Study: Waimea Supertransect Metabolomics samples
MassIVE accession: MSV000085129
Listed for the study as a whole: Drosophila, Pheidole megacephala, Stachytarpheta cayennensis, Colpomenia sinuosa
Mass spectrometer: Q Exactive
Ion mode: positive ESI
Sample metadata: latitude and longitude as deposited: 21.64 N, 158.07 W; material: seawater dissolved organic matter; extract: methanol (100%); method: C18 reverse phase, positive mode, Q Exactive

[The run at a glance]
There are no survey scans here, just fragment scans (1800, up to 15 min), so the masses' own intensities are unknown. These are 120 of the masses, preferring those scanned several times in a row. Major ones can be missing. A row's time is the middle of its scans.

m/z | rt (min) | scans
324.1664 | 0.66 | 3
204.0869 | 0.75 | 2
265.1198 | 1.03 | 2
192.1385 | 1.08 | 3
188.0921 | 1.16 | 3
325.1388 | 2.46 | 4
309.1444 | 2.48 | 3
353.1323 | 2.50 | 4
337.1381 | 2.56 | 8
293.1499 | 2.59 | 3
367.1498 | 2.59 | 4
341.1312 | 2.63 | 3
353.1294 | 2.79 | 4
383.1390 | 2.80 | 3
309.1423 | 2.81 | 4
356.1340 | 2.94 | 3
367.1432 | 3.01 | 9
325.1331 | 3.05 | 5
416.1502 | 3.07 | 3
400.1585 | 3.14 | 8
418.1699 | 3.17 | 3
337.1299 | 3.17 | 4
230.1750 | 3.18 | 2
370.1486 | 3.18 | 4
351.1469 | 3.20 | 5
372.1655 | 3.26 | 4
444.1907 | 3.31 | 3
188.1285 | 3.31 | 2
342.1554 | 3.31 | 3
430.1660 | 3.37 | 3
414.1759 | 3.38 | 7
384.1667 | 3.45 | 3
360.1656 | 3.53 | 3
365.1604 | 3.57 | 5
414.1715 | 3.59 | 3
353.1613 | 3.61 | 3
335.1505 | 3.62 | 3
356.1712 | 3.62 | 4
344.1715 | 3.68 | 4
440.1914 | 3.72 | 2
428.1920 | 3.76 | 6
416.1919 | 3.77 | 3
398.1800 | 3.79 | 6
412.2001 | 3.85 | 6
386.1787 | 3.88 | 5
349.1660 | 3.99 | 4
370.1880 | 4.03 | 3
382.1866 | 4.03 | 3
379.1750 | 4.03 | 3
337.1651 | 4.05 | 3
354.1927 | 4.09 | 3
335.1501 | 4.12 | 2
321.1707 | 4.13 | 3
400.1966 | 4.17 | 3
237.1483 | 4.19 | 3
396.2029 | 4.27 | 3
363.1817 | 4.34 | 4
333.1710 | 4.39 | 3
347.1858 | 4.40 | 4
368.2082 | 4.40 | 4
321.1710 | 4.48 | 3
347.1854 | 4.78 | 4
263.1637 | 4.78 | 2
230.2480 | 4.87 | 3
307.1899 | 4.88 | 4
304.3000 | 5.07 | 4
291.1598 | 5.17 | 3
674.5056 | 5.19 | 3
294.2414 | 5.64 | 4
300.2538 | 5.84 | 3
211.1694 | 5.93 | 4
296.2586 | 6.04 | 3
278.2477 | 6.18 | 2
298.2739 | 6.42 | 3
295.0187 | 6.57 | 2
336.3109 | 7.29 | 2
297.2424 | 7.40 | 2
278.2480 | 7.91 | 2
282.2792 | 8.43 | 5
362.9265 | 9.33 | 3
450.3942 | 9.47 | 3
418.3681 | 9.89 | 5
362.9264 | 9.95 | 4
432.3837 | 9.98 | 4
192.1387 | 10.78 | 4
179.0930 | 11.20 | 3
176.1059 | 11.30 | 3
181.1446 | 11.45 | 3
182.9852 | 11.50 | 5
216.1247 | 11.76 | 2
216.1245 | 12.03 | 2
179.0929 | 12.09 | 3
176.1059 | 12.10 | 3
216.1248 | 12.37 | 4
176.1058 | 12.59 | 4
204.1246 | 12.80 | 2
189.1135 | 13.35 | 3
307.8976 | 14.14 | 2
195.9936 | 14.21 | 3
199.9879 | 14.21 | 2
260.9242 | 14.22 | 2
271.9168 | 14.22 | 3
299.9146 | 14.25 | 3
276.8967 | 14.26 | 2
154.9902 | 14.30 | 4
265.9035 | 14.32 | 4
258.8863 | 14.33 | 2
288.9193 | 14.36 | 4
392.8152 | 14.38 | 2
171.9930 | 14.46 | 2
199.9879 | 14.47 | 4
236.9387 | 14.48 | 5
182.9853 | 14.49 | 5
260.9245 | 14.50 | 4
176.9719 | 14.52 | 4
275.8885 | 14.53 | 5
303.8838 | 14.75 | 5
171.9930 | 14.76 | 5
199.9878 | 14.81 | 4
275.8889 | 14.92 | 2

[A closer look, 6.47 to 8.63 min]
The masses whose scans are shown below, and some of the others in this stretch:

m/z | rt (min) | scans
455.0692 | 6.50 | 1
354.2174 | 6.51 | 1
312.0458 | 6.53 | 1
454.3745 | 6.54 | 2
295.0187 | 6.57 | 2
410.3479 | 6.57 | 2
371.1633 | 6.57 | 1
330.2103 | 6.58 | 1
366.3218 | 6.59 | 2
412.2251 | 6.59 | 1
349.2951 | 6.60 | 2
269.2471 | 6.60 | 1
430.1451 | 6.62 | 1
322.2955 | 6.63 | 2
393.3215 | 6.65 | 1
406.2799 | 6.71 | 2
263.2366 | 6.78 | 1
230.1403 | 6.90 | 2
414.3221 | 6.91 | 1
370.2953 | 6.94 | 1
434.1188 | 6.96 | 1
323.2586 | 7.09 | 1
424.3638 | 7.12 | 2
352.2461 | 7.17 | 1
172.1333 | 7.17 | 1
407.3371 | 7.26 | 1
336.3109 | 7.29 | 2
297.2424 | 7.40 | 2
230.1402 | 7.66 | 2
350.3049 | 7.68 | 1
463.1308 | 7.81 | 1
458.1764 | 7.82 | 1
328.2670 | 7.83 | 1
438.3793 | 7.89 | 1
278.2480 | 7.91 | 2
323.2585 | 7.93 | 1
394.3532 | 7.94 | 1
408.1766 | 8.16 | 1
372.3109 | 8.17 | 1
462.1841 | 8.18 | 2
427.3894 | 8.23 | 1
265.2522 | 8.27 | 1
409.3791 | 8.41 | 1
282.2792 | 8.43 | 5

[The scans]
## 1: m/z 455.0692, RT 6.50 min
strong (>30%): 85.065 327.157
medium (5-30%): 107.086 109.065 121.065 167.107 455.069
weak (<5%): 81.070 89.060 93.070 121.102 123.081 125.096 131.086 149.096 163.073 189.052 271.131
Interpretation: Small ions: 107.086 C8H11+, 85.065 C5H9O+. Formula: undetermined. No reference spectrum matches.

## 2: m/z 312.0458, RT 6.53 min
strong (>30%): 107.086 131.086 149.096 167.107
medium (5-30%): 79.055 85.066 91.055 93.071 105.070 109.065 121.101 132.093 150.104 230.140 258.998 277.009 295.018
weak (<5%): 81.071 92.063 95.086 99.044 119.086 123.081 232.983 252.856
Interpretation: Losses from the precursor: H2O + NH3 to 277.009. Small ions: 107.086 C8H11+, 105.070 C8H9+, 93.071 C7H9+, 91.055 C7H7+, 85.066 C5H9O+, 79.055 C6H7+. Tentative formulas, best first: C13H15NO4PS+ 0.32. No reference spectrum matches.

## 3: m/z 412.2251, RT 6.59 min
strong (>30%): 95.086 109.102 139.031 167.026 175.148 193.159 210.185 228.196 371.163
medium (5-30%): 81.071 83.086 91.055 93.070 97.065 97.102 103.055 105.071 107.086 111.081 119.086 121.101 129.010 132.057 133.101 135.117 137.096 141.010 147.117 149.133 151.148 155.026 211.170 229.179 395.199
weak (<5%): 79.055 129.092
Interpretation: Losses from the precursor: NH3 to 395.199. Small ions: 151.148 C11H19+, 149.133 C11H17+, 147.117 C11H15+, 135.117 C10H15+, 133.101 C10H13+, 121.101 C9H13+, 119.086 C9H11+, 111.081 C7H11O+, 109.102 C8H13+, 107.086 C8H11+, 105.071 C8H9+, 103.055 C8H7+, 97.102 C7H13+, 95.086 C7H11+, 93.070 C7H9+, 91.055 C7H7+, 83.086 C6H11+, 81.071 C6H9+. Tentative formulas, best first: C20H34N3O4S+ 0.12; C22H35ClNO4+ 0.08. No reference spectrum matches.

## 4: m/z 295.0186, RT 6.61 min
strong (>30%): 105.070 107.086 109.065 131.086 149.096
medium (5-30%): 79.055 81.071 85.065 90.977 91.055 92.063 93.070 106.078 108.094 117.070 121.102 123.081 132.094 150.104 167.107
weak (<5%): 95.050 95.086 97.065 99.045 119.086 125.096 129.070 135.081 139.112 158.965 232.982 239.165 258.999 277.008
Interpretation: Small ions: 93.070 C7H9+, 91.055 C7H7+, 85.065 C5H9O+, 81.071 C6H9+, 79.055 C6H7+. Tentative formulas, best first: C11H12BrN4O+ 0.11. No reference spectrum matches.

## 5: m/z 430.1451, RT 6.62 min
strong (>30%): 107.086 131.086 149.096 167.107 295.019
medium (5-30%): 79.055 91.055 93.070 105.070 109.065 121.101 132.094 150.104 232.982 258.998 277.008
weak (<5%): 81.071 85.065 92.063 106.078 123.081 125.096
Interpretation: Small ions: 131.086 C10H11+, 121.101 C9H13+, 107.086 C8H11+, 105.070 C8H9+, 93.070 C7H9+, 91.055 C7H7+, 79.055 C6H7+. Tentative formulas, best first: C17H24N3O10+ 0.22. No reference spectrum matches.

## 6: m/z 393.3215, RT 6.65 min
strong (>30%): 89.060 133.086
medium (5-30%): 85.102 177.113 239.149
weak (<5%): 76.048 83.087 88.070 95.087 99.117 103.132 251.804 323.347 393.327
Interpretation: [M+H]+ of C21H44O6; a weak lead is 2-[2-[2-[2-(2-undecoxyethoxy)ethoxy]ethoxy]ethoxy]ethanol, CCCCCCCCCCCOCCOCCOCCOCCOCCO or something close to it. Likely class: Organooxygen compounds.
Fragment ions:
85.102 = C6H13+
239.149 = C10H23O6+
393.327 = C21H45O6+ precursor

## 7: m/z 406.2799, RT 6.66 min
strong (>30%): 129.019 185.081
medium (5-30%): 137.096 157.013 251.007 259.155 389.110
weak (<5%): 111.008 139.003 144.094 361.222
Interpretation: [M+NH4]+ of C20H36O7; a weak lead is CCCCCCOC(=O)C(O)(CC(=O)OCCCC)CC(=O)OCCCC or something close to it. Likely class: Carboxylic acids and derivatives.
Possible structures for C20H36O7 [M+NH4]+ (probability):
25% CCCCCCOC(=O)C(O)(CC(=O)OCCCC)CC(=O)OCCCC
10% CCCCCCOC(=O)CC(O)(CC(=O)OCCCC)C(=O)OCCCC (in silico)
65% something else
Fragment ions:
111.008 = C5H3O3+
129.019 = C5H5O4+
137.096 = C9H13O+
157.013 = C6H5O5+
185.081 = C9H13O4+
259.155 = C13H23O5+

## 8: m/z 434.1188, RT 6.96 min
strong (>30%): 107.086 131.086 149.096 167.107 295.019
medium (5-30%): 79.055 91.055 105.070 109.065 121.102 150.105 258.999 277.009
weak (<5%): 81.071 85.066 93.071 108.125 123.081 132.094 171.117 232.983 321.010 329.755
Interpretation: Small ions: 131.086 C10H11+, 121.102 C9H13+, 107.086 C8H11+, 105.070 C8H9+, 91.055 C7H7+, 79.055 C6H7+. Tentative formulas, best first: C19H20N3O9+ 0.14. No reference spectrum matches.

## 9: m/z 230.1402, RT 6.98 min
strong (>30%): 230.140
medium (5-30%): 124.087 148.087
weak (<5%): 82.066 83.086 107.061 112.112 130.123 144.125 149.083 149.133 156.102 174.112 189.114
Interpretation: Ion formula probably C12H16N5+. The call may need more than this one scan.
Fragment ions:
82.066 = C5H8N+
83.086 = C6H11+
107.061 = C6H7N2+
124.087 = C6H10N3+
148.087 = C8H10N3+ (C4H6N2 lost)
149.083 = C7H9N4+ (C5H7N lost)
189.114 = C10H13N4+ (C2H3N lost)
230.140 = C12H16N5+ precursor

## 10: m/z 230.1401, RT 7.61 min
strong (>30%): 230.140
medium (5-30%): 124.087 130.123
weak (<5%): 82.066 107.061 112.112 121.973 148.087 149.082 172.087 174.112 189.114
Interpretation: Ion formula probably C12H16N5+. The call may need more than this one scan.
Fragment ions:
82.066 = C5H8N+
107.061 = C6H7N2+
124.087 = C6H10N3+
148.087 = C8H10N3+ (C4H6N2 lost)
149.082 = C7H9N4+ (C5H7N lost)
172.087 = C10H10N3+ (C2H6N2 lost)
189.114 = C10H13N4+ (C2H3N lost)
230.140 = C12H16N5+ precursor

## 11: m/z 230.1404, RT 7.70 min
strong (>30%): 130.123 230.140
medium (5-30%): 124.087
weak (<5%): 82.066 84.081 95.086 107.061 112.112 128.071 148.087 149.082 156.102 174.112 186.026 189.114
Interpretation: Ion formula probably C12H16N5+. The call may need more than this one scan.

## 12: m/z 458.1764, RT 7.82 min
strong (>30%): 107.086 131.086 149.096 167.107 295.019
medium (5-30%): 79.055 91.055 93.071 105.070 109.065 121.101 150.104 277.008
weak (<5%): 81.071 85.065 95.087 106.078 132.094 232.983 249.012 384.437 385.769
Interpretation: Small ions: 131.086 C10H11+, 121.101 C9H13+, 107.086 C8H11+, 105.070 C8H9+, 93.071 C7H9+, 91.055 C7H7+, 79.055 C6H7+. Formula: undetermined. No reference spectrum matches.

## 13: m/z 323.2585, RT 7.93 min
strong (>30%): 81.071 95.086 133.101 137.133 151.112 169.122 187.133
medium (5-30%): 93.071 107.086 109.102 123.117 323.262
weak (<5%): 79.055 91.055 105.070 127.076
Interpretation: Ion C20H35O3+, likely [M+H]+ of C20H34O3; structure open. Likely class: Prenol lipids.
Fragment ions:
81.071 = C6H9+
91.055 = C7H7+
93.071 = C7H9+
95.086 = C7H11+
107.086 = C8H11+
109.102 = C8H13+
123.117 = C9H15+
133.101 = C10H13+
137.133 = C10H17+
151.112 = C10H15O+
169.122 = C10H17O2+
187.133 = C10H19O3+
323.262 = C20H35O3+ precursor

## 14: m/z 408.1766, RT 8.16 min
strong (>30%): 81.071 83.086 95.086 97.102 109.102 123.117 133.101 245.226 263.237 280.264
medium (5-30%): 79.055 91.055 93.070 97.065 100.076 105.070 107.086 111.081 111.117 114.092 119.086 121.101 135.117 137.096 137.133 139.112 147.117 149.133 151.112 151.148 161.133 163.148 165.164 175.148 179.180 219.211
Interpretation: Small ions: 165.164 C12H21+, 163.148 C12H19+, 161.133 C12H17+, 151.148 C11H19+, 149.133 C11H17+, 147.117 C11H15+, 137.133 C10H17+, 135.117 C10H15+, 133.101 C10H13+, 123.117 C9H15+, 121.101 C9H13+, 119.086 C9H11+, 111.117 C8H15+, 109.102 C8H13+, 107.086 C8H11+, 105.070 C8H9+, 97.102 C7H13+, 95.086 C7H11+, 93.070 C7H9+, 91.055 C7H7+, 83.086 C6H11+, 81.071 C6H9+, 79.055 C6H7+. Tentative formulas, best first: C21H31NO3PS+ 0.44; C22H31ClNO2S+ 0.10. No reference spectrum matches.

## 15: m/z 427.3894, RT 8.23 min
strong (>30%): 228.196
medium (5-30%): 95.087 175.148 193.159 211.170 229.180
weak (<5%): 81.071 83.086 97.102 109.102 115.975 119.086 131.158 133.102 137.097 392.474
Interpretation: Tentative formulas, best first: C25H51N2O3+ 0.86. If right, neutral C25H50N2O3, [M+H]+. Assuming C25H51N2O3+: assigned ions: 229.180 C13H25O3+, 228.196 C13H26NO2+, 211.170 C13H23O2+, 193.159 C13H21O+, 175.148 C13H19+, 109.102 C8H13+, 97.102 C7H13+, 95.087 C7H11+, 81.071 C6H9+. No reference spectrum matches.

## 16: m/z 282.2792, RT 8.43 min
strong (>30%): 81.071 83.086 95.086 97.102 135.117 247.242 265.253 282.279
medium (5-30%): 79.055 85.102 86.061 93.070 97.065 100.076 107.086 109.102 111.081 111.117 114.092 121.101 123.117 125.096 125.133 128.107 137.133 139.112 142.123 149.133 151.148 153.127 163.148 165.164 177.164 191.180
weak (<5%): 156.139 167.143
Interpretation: A weak lead: FA 18:1 amide, C18H35NO, [M+H]+.
Fragment ions:
79.055 = C6H7+
81.071 = C6H9+
83.086 = C6H11+
85.102 = C6H13+
86.061 = C4H8NO+
93.070 = C7H9+
95.086 = C7H11+
97.065 = C6H9O+
97.102 = C7H13+
100.076 = C5H10NO+
107.086 = C8H11+
109.102 = C8H13+
111.081 = C7H11O+
111.117 = C8H15+
114.092 = C6H12NO+
121.101 = C9H13+
123.117 = C9H15+
125.096 = C8H13O+
125.133 = C9H17+
128.107 = C7H14NO+
135.117 = C10H15+
137.133 = C10H17+
139.112 = C9H15O+
142.123 = C8H16NO+
149.133 = C11H17+
151.148 = C11H19+
153.127 = C10H17O+
156.139 = C9H18NO+
165.164 = C12H21+
167.143 = C11H19O+
247.242 = C18H31+ (H2O + NH3 lost)
265.253 = C18H33O+ (NH3 lost)
282.279 = C18H36NO+ precursor

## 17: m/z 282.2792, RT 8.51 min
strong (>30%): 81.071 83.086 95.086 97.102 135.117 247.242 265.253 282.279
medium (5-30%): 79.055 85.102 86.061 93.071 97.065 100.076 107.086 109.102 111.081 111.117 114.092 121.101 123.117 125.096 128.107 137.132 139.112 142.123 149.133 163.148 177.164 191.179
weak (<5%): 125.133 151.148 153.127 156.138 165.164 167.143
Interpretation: A weak lead: FA 18:1 amide, C18H35NO, [M+H]+.
Fragment ions:
79.055 = C6H7+
81.071 = C6H9+
83.086 = C6H11+
85.102 = C6H13+
86.061 = C4H8NO+
93.071 = C7H9+
95.086 = C7H11+
97.065 = C6H9O+
97.102 = C7H13+
100.076 = C5H10NO+
107.086 = C8H11+
109.102 = C8H13+
111.081 = C7H11O+
111.117 = C8H15+
114.092 = C6H12NO+
121.101 = C9H13+
123.117 = C9H15+
125.096 = C8H13O+
125.133 = C9H17+
128.107 = C7H14NO+
135.117 = C10H15+
137.132 = C10H17+
139.112 = C9H15O+
142.123 = C8H16NO+
149.133 = C11H17+
151.148 = C11H19+
153.127 = C10H17O+
156.138 = C9H18NO+
165.164 = C12H21+
167.143 = C11H19O+
247.242 = C18H31+ (H2O + NH3 lost)
265.253 = C18H33O+ (NH3 lost)
282.279 = C18H36NO+ precursor

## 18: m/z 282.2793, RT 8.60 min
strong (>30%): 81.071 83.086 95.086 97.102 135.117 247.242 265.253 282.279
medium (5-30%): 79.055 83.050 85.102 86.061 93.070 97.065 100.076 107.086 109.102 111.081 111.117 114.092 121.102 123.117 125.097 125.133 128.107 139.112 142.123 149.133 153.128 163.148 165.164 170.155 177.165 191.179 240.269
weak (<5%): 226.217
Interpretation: A weak lead: FA 18:1 amide, C18H35NO, [M+H]+.
Fragment ions:
79.055 = C6H7+
81.071 = C6H9+
83.050 = C5H7O+
83.086 = C6H11+
85.102 = C6H13+
86.061 = C4H8NO+
93.070 = C7H9+
95.086 = C7H11+
97.065 = C6H9O+
97.102 = C7H13+
100.076 = C5H10NO+
107.086 = C8H11+
109.102 = C8H13+
111.081 = C7H11O+
111.117 = C8H15+
114.092 = C6H12NO+
121.102 = C9H13+
123.117 = C9H15+
125.097 = C8H13O+
125.133 = C9H17+
128.107 = C7H14NO+
135.117 = C10H15+
139.112 = C9H15O+
142.123 = C8H16NO+
149.133 = C11H17+
153.128 = C10H17O+
165.164 = C12H21+
170.155 = C10H20NO+
226.217 = C14H28NO+ (C4H8 lost)
240.269 = C16H34N+ (C2H2O lost)
247.242 = C18H31+ (H2O + NH3 lost)
265.253 = C18H33O+ (NH3 lost)
282.279 = C18H36NO+ precursor

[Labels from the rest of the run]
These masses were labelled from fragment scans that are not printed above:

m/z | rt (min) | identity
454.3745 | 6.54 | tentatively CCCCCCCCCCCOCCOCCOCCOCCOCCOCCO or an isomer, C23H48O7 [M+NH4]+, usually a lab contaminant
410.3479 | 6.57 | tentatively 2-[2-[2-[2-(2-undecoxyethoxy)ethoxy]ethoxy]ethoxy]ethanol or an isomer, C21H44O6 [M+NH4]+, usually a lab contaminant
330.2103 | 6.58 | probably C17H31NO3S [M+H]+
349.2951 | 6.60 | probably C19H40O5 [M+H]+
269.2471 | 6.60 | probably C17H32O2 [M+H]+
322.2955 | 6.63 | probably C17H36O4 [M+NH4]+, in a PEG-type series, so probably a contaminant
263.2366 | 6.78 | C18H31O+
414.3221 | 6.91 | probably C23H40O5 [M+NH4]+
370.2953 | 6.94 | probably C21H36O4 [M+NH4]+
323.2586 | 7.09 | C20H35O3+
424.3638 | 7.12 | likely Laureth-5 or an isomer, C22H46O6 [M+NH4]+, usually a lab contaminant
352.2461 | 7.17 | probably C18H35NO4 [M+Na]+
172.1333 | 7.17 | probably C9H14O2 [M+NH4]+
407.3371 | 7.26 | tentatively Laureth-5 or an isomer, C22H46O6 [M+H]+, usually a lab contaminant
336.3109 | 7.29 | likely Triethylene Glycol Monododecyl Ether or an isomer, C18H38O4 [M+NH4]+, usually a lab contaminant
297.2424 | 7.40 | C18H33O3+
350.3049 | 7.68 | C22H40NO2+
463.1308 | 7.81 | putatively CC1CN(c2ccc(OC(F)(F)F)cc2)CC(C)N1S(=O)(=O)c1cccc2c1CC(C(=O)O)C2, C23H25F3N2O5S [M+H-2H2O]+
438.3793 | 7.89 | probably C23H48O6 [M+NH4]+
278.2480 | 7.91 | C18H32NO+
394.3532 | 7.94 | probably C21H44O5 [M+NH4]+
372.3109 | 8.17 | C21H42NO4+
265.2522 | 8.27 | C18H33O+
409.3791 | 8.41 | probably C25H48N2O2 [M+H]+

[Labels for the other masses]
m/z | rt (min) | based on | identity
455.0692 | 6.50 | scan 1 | unknown
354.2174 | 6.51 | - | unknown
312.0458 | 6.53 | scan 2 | unknown
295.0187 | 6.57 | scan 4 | unknown
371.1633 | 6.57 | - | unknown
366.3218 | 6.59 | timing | probably [M+NH4]+ of the molecule that gives 349.2951 (C19H40O5)
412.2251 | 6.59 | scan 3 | unknown
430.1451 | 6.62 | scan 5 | unknown
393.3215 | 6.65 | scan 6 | tentatively 2-[2-[2-[2-(2-undecoxyethoxy)ethoxy]ethoxy]ethoxy]ethanol or an isomer, C21H44O6 [M+H]+, usually a lab contaminant
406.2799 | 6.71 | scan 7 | tentatively CCCCCCOC(=O)C(O)(CC(=O)OCCCC)CC(=O)OCCCC or an isomer, C20H36O7 [M+NH4]+, usually a lab contaminant
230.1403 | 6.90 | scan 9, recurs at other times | tentatively C12H16N5+ (perhaps background, or a peak's tail)
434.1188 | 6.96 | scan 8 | unknown
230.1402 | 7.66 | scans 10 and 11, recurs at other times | tentatively C12H16N5+ (perhaps background, or a peak's tail)
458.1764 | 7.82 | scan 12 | unknown
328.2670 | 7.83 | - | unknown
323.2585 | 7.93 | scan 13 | probably C20H34O3 [M+H]+
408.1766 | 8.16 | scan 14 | unknown
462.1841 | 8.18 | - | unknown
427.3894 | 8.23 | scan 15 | unknown
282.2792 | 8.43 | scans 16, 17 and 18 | tentatively FA 18:1 amide, C18H35NO [M+H]+, usually a lab contaminant

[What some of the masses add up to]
- At 6.60 min, 2 masses probably come from one molecule, C19H40O5: 349.2951 [M+H]+ and 366.3218 [M+NH4]+.